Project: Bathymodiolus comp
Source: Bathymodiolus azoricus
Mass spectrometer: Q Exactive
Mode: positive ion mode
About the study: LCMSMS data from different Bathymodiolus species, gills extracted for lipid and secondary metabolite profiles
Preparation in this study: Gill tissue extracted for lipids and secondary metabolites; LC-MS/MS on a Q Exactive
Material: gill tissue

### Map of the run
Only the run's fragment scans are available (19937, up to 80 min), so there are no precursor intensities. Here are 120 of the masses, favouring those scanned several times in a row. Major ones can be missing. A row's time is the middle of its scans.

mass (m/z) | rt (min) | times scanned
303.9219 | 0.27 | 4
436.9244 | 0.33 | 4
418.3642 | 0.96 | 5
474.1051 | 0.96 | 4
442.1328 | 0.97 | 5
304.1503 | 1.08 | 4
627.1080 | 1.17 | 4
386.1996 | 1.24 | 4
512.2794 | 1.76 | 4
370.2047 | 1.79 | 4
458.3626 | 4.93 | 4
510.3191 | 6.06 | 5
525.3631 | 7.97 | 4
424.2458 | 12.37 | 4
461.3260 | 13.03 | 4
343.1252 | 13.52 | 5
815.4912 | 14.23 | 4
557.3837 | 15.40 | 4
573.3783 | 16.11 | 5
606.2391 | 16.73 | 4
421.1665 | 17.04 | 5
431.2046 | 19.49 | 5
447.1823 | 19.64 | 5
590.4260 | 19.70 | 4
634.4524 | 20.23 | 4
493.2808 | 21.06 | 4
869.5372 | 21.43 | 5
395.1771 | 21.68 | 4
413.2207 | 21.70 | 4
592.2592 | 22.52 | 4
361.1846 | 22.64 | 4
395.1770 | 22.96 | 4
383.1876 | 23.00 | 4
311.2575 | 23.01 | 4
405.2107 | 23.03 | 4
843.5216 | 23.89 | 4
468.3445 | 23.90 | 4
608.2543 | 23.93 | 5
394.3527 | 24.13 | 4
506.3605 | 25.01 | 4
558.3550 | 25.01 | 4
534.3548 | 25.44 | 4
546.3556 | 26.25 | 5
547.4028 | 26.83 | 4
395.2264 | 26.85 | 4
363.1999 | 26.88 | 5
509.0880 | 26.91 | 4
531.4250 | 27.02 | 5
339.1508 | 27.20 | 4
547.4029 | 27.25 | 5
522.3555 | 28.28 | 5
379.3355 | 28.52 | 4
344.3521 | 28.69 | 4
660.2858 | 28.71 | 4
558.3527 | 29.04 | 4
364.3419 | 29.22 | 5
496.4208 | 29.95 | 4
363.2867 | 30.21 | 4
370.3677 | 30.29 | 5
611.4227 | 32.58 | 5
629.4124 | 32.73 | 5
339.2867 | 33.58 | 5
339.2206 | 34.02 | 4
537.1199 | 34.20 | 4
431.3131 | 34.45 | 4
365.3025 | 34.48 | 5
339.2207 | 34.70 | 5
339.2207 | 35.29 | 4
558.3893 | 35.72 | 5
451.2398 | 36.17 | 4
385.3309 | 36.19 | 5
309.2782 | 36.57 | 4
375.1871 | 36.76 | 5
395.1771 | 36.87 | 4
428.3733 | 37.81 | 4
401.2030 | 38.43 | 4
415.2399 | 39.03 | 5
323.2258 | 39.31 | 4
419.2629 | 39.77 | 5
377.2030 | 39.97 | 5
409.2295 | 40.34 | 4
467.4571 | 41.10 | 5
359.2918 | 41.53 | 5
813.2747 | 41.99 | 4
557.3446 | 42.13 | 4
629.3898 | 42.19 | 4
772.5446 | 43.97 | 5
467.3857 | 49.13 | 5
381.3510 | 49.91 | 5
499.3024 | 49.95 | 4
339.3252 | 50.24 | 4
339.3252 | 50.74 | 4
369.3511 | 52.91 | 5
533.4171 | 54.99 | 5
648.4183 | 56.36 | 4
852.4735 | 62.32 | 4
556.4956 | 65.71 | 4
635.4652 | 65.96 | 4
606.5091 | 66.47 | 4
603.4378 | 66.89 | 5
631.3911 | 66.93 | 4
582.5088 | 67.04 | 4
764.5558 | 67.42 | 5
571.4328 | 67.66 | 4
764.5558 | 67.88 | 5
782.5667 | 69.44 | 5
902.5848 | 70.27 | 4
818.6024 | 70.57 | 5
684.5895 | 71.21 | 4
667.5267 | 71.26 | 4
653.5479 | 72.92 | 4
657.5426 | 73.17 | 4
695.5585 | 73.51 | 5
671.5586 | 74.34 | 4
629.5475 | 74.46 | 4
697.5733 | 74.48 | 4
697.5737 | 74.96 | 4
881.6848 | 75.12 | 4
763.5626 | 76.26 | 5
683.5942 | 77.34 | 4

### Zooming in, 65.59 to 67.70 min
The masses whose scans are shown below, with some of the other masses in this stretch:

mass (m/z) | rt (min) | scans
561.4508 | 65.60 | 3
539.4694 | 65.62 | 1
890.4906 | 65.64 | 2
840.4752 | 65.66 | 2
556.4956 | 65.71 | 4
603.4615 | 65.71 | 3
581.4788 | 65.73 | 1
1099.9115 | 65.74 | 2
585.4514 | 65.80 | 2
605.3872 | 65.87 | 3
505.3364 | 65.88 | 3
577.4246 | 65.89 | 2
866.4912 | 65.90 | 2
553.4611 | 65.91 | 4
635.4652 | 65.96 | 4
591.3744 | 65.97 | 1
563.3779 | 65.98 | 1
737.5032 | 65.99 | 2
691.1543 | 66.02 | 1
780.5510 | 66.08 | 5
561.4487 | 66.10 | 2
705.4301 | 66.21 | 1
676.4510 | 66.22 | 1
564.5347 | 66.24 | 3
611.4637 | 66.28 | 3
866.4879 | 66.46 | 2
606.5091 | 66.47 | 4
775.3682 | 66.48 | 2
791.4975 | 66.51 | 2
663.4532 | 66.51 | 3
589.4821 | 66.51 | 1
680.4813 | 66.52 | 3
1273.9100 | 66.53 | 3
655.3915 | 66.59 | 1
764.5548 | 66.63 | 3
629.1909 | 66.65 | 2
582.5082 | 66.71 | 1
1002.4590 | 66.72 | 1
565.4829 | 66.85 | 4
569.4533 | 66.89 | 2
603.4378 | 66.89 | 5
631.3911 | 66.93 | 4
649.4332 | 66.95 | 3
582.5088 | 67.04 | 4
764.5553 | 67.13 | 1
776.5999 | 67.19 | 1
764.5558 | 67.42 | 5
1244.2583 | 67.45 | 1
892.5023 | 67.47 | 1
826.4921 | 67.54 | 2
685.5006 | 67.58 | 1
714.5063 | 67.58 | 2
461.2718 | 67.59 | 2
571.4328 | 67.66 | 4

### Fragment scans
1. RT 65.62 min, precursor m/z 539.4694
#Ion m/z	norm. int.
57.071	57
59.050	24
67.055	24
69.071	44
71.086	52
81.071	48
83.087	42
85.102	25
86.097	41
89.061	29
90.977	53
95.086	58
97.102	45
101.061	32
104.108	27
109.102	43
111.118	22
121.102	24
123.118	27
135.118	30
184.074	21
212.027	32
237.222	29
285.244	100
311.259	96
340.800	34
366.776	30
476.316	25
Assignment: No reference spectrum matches. No confident formula. Small ions: 135.118 C10H15+, 109.102 C8H13+, 97.102 C7H13+, 95.086 C7H11+, 86.097 C5H12N+.

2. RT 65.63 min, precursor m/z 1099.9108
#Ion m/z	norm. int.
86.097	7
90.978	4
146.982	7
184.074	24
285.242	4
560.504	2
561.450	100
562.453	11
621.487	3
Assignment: The ion is C66H124NaO10+. Another ion of the same compound would help confirm this. Much of the strong signal is not assigned to this ion.

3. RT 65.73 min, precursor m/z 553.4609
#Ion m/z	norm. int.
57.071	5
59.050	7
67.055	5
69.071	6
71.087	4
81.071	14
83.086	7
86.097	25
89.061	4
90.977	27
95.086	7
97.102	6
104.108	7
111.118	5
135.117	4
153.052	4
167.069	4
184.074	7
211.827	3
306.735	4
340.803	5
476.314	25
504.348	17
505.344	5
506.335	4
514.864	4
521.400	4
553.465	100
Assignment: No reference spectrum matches. No confident formula. Small ions: 111.118 C8H15+, 104.108 C5H14NO+, 95.086 C7H11+, 83.086 C6H11+, 69.071 C5H9+.

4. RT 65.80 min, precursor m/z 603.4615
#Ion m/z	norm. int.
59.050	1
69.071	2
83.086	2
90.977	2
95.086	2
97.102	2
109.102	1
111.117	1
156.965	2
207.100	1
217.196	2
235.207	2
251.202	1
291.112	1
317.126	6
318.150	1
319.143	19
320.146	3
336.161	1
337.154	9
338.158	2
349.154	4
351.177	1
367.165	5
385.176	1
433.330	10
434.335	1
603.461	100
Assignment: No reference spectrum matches. No confident formula. Small ions: 111.117 C8H15+, 109.102 C8H13+, 97.102 C7H13+, 95.086 C7H11+, 83.086 C6H11+.

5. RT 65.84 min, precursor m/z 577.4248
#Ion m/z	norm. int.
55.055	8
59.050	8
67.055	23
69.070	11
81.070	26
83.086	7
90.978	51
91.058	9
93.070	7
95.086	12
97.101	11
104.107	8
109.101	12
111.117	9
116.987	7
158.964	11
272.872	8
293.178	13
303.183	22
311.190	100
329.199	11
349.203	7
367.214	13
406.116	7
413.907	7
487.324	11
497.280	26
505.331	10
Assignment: Best ion formula, uncertain: C33H62KO5+. Another ion of the same compound would help confirm this.

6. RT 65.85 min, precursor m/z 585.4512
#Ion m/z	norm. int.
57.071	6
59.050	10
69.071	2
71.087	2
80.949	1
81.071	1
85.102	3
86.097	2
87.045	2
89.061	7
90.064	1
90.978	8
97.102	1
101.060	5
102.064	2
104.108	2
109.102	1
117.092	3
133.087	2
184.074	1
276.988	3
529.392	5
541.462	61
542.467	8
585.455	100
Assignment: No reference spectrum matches. Ranked ion formulas (unconfirmed): C37H61O5+, score 0.14. Neutral losses: CO2 to 541.462. Small ions: 101.060 C5H9O2+.

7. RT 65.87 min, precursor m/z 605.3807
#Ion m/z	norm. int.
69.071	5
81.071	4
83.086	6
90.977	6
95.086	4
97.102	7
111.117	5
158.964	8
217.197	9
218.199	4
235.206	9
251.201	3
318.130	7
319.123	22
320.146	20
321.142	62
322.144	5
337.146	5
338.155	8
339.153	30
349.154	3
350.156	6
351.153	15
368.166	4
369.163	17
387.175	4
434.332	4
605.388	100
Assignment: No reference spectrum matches. No confident formula. Small ions: 111.117 C8H15+, 97.102 C7H13+, 95.086 C7H11+, 81.071 C6H9+.

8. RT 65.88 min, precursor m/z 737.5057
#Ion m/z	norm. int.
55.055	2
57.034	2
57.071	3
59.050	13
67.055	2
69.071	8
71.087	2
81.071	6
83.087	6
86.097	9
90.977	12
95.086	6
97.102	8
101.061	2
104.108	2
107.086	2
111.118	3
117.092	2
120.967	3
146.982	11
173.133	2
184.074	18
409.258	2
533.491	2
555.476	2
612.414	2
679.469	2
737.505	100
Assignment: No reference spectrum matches. No confident formula. Small ions: 173.133 C13H17+, 111.118 C8H15+, 107.086 C8H11+, 104.108 C5H14NO+, 67.055 C5H7+.

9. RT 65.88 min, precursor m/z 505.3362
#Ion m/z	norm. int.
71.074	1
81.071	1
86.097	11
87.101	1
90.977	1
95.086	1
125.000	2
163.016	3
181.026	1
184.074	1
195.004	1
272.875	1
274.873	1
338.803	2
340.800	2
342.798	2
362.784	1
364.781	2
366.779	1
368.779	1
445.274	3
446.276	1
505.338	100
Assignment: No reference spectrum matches. No confident formula. Small ions: 95.086 C7H11+, 86.097 C5H12N+.

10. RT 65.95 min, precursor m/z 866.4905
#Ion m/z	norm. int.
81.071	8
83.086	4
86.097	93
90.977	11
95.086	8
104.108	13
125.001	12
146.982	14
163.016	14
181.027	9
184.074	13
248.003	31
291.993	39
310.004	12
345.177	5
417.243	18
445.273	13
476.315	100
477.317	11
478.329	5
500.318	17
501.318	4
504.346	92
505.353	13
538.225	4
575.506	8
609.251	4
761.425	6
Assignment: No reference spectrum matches. No confident formula. Small ions: 104.108 C5H14NO+, 86.097 C5H12N+.

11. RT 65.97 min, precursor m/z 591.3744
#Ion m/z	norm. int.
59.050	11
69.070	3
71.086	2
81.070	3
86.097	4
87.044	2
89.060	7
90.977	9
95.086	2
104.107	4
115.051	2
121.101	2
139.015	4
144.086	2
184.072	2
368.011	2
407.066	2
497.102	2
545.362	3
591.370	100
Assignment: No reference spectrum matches. No confident formula. Small ions: 104.107 C5H14NO+, 89.060 C4H9O2+, 86.097 C5H12N+, 81.070 C6H9+, 59.050 C3H7O+.

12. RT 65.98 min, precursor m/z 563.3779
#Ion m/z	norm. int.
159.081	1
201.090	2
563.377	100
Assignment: Best ion formula, uncertain: C27H56NaO10+. Another ion of the same compound would help confirm this.

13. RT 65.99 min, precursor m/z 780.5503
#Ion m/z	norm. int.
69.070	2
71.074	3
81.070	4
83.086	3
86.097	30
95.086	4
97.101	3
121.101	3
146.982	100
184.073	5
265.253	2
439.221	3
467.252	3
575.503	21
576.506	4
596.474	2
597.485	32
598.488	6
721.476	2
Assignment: C42H80NNaO8P+; most likely C42H80NO8P as [M+Na]+. No structure assigned. Class: Glycerophospholipids.

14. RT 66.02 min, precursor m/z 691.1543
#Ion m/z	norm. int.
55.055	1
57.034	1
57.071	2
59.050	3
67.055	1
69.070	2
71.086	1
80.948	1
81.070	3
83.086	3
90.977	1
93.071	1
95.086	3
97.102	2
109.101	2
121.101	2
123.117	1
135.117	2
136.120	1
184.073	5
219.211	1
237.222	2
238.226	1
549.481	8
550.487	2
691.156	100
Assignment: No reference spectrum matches. No confident formula. Small ions: 97.102 C7H13+, 95.086 C7H11+, 83.086 C6H11+, 81.070 C6H9+, 59.050 C3H7O+.

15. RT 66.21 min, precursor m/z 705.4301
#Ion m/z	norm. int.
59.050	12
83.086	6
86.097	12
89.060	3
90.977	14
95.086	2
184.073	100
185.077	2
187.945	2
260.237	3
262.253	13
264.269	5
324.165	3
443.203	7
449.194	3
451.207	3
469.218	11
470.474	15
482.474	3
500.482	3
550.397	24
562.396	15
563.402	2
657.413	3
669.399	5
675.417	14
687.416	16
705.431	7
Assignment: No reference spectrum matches. Ranked ion formulas (unconfirmed): C38H61N2O10+, score 0.18. Small ions: 86.097 C5H12N+, 83.086 C6H11+, 59.050 C3H7O+.

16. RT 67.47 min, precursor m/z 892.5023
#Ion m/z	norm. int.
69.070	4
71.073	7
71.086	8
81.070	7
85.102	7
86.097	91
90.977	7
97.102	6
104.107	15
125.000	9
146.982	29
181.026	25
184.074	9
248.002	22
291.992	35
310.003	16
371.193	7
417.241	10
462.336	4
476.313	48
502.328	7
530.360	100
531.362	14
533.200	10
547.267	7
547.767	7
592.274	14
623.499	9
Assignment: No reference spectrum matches. No confident formula. Small ions: 104.107 C5H14NO+, 86.097 C5H12N+, 85.102 C6H13+, 81.070 C6H9+, 71.086 C5H11+.

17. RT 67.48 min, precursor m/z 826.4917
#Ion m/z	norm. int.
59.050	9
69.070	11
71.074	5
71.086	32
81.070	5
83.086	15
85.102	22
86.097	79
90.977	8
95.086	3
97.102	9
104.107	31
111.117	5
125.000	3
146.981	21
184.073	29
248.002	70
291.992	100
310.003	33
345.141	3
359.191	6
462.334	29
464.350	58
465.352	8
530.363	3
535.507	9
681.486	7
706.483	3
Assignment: Best ion formula, uncertain: C40H64N11O8+. This spectrum alone may not be enough to confirm it.
Possible structures for C40H63N11O8 [M+H]+ (probability):
- CC(C)CC1NC(=O)C(C)NC(=O)C(NC(=O)NC(CCCNC(=N)N)C(=O)O)CCCCNC(=O)C(Cc2c[nH]c3ccccc23)NC(=O)C(CC(C)C)N(C)C1=O: 0.31
- not listed: 0.69

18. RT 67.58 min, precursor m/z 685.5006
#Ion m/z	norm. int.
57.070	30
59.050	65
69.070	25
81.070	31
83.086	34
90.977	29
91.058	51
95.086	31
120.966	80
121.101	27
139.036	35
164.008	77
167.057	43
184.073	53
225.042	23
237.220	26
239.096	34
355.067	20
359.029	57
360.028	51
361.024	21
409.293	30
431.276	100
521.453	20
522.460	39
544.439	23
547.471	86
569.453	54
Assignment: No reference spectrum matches. No confident formula. Small ions: 167.057 C6H7N4O2+, 95.086 C7H11+, 83.086 C6H11+, 81.070 C6H9+, 57.070 C4H9+.

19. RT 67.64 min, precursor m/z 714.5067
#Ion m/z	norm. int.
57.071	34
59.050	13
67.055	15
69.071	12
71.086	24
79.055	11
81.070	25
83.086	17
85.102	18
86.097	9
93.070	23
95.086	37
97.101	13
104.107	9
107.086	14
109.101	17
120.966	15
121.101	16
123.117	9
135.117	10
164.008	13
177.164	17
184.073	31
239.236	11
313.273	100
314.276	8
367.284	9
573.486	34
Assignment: The ion is C39H73NO8P+. Class: Glycerophospholipids.

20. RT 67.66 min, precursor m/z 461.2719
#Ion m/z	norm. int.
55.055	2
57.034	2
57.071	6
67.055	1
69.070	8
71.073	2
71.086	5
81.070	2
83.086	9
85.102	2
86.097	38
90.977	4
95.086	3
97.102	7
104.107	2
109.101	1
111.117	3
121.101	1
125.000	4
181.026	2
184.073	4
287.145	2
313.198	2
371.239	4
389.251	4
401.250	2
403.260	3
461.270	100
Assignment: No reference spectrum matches. No confident formula. Small ions: 97.102 C7H13+, 86.097 C5H12N+, 83.086 C6H11+, 69.070 C5H9+, 57.071 C4H9+.

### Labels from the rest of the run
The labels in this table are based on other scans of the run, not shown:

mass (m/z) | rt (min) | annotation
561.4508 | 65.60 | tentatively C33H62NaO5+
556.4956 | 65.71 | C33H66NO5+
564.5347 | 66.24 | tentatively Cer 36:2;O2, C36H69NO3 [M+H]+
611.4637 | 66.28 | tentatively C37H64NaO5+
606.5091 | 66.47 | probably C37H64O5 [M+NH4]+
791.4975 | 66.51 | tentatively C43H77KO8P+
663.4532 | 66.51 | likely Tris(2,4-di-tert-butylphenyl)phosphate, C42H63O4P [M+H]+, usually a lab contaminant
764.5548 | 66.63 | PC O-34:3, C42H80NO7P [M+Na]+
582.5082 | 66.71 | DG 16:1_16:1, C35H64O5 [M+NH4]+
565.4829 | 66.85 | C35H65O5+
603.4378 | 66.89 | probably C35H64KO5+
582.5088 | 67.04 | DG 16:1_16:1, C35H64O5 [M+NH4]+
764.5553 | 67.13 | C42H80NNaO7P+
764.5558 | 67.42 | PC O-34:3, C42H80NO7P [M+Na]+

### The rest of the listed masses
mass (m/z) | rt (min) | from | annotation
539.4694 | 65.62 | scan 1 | no label
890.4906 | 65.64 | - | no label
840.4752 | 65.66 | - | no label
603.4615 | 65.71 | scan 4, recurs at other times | no label (perhaps background, or a peak's tail)
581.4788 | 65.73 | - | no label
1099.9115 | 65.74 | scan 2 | probably C66H124NaO10+ (the spectrum may be mixed)
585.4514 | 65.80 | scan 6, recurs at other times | no label (perhaps background, or a peak's tail)
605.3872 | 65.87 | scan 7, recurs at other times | no label (perhaps background, or a peak's tail)
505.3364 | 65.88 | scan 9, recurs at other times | no label (perhaps background, or a peak's tail)
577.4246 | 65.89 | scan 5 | tentatively C33H62KO5+
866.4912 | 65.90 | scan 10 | no label
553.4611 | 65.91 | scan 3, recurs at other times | no label (perhaps background, or a peak's tail)
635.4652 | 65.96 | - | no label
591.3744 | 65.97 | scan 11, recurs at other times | no label (perhaps background, or a peak's tail)
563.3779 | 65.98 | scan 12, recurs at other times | tentatively C27H56NaO10+ (perhaps background, or a peak's tail)
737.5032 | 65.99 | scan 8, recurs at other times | no label (perhaps background, or a peak's tail)
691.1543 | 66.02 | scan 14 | no label
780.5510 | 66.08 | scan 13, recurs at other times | probably C42H80NO8P [M+Na]+ (perhaps background, or a peak's tail)
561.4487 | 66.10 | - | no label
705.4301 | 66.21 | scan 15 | no label
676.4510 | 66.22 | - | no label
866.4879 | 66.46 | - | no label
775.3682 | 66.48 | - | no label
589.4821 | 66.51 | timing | probably [M+H]+ of the molecule that gives 606.5091 (C37H64O5)
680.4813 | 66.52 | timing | probably [M+NH4]+ of the molecule that gives 663.4532 (likely Tris(2,4-di-tert-butylphenyl)phosphate), usually a lab contaminant
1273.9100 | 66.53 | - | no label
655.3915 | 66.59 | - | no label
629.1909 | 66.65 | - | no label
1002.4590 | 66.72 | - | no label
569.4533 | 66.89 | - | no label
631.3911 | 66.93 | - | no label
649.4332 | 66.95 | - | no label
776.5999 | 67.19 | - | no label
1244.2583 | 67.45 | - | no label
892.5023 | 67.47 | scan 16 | no label
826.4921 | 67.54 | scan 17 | tentatively C40H64N11O8+
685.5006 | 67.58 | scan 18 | no label
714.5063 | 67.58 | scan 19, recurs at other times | C39H73NO8P+ (perhaps background, or a peak's tail)
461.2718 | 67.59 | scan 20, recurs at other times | no label (perhaps background, or a peak's tail)
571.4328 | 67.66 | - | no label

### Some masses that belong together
- At 66.47 min, 2 masses probably come from one molecule, C37H64O5: 606.5091 [M+NH4]+ and 589.4821 [M+H]+.
- At 66.51 min, 2 masses probably come from one molecule, likely Tris(2,4-di-tert-butylphenyl)phosphate (C42H63O4P), usually a lab contaminant: 663.4532 [M+H]+ and 680.4813 [M+NH4]+.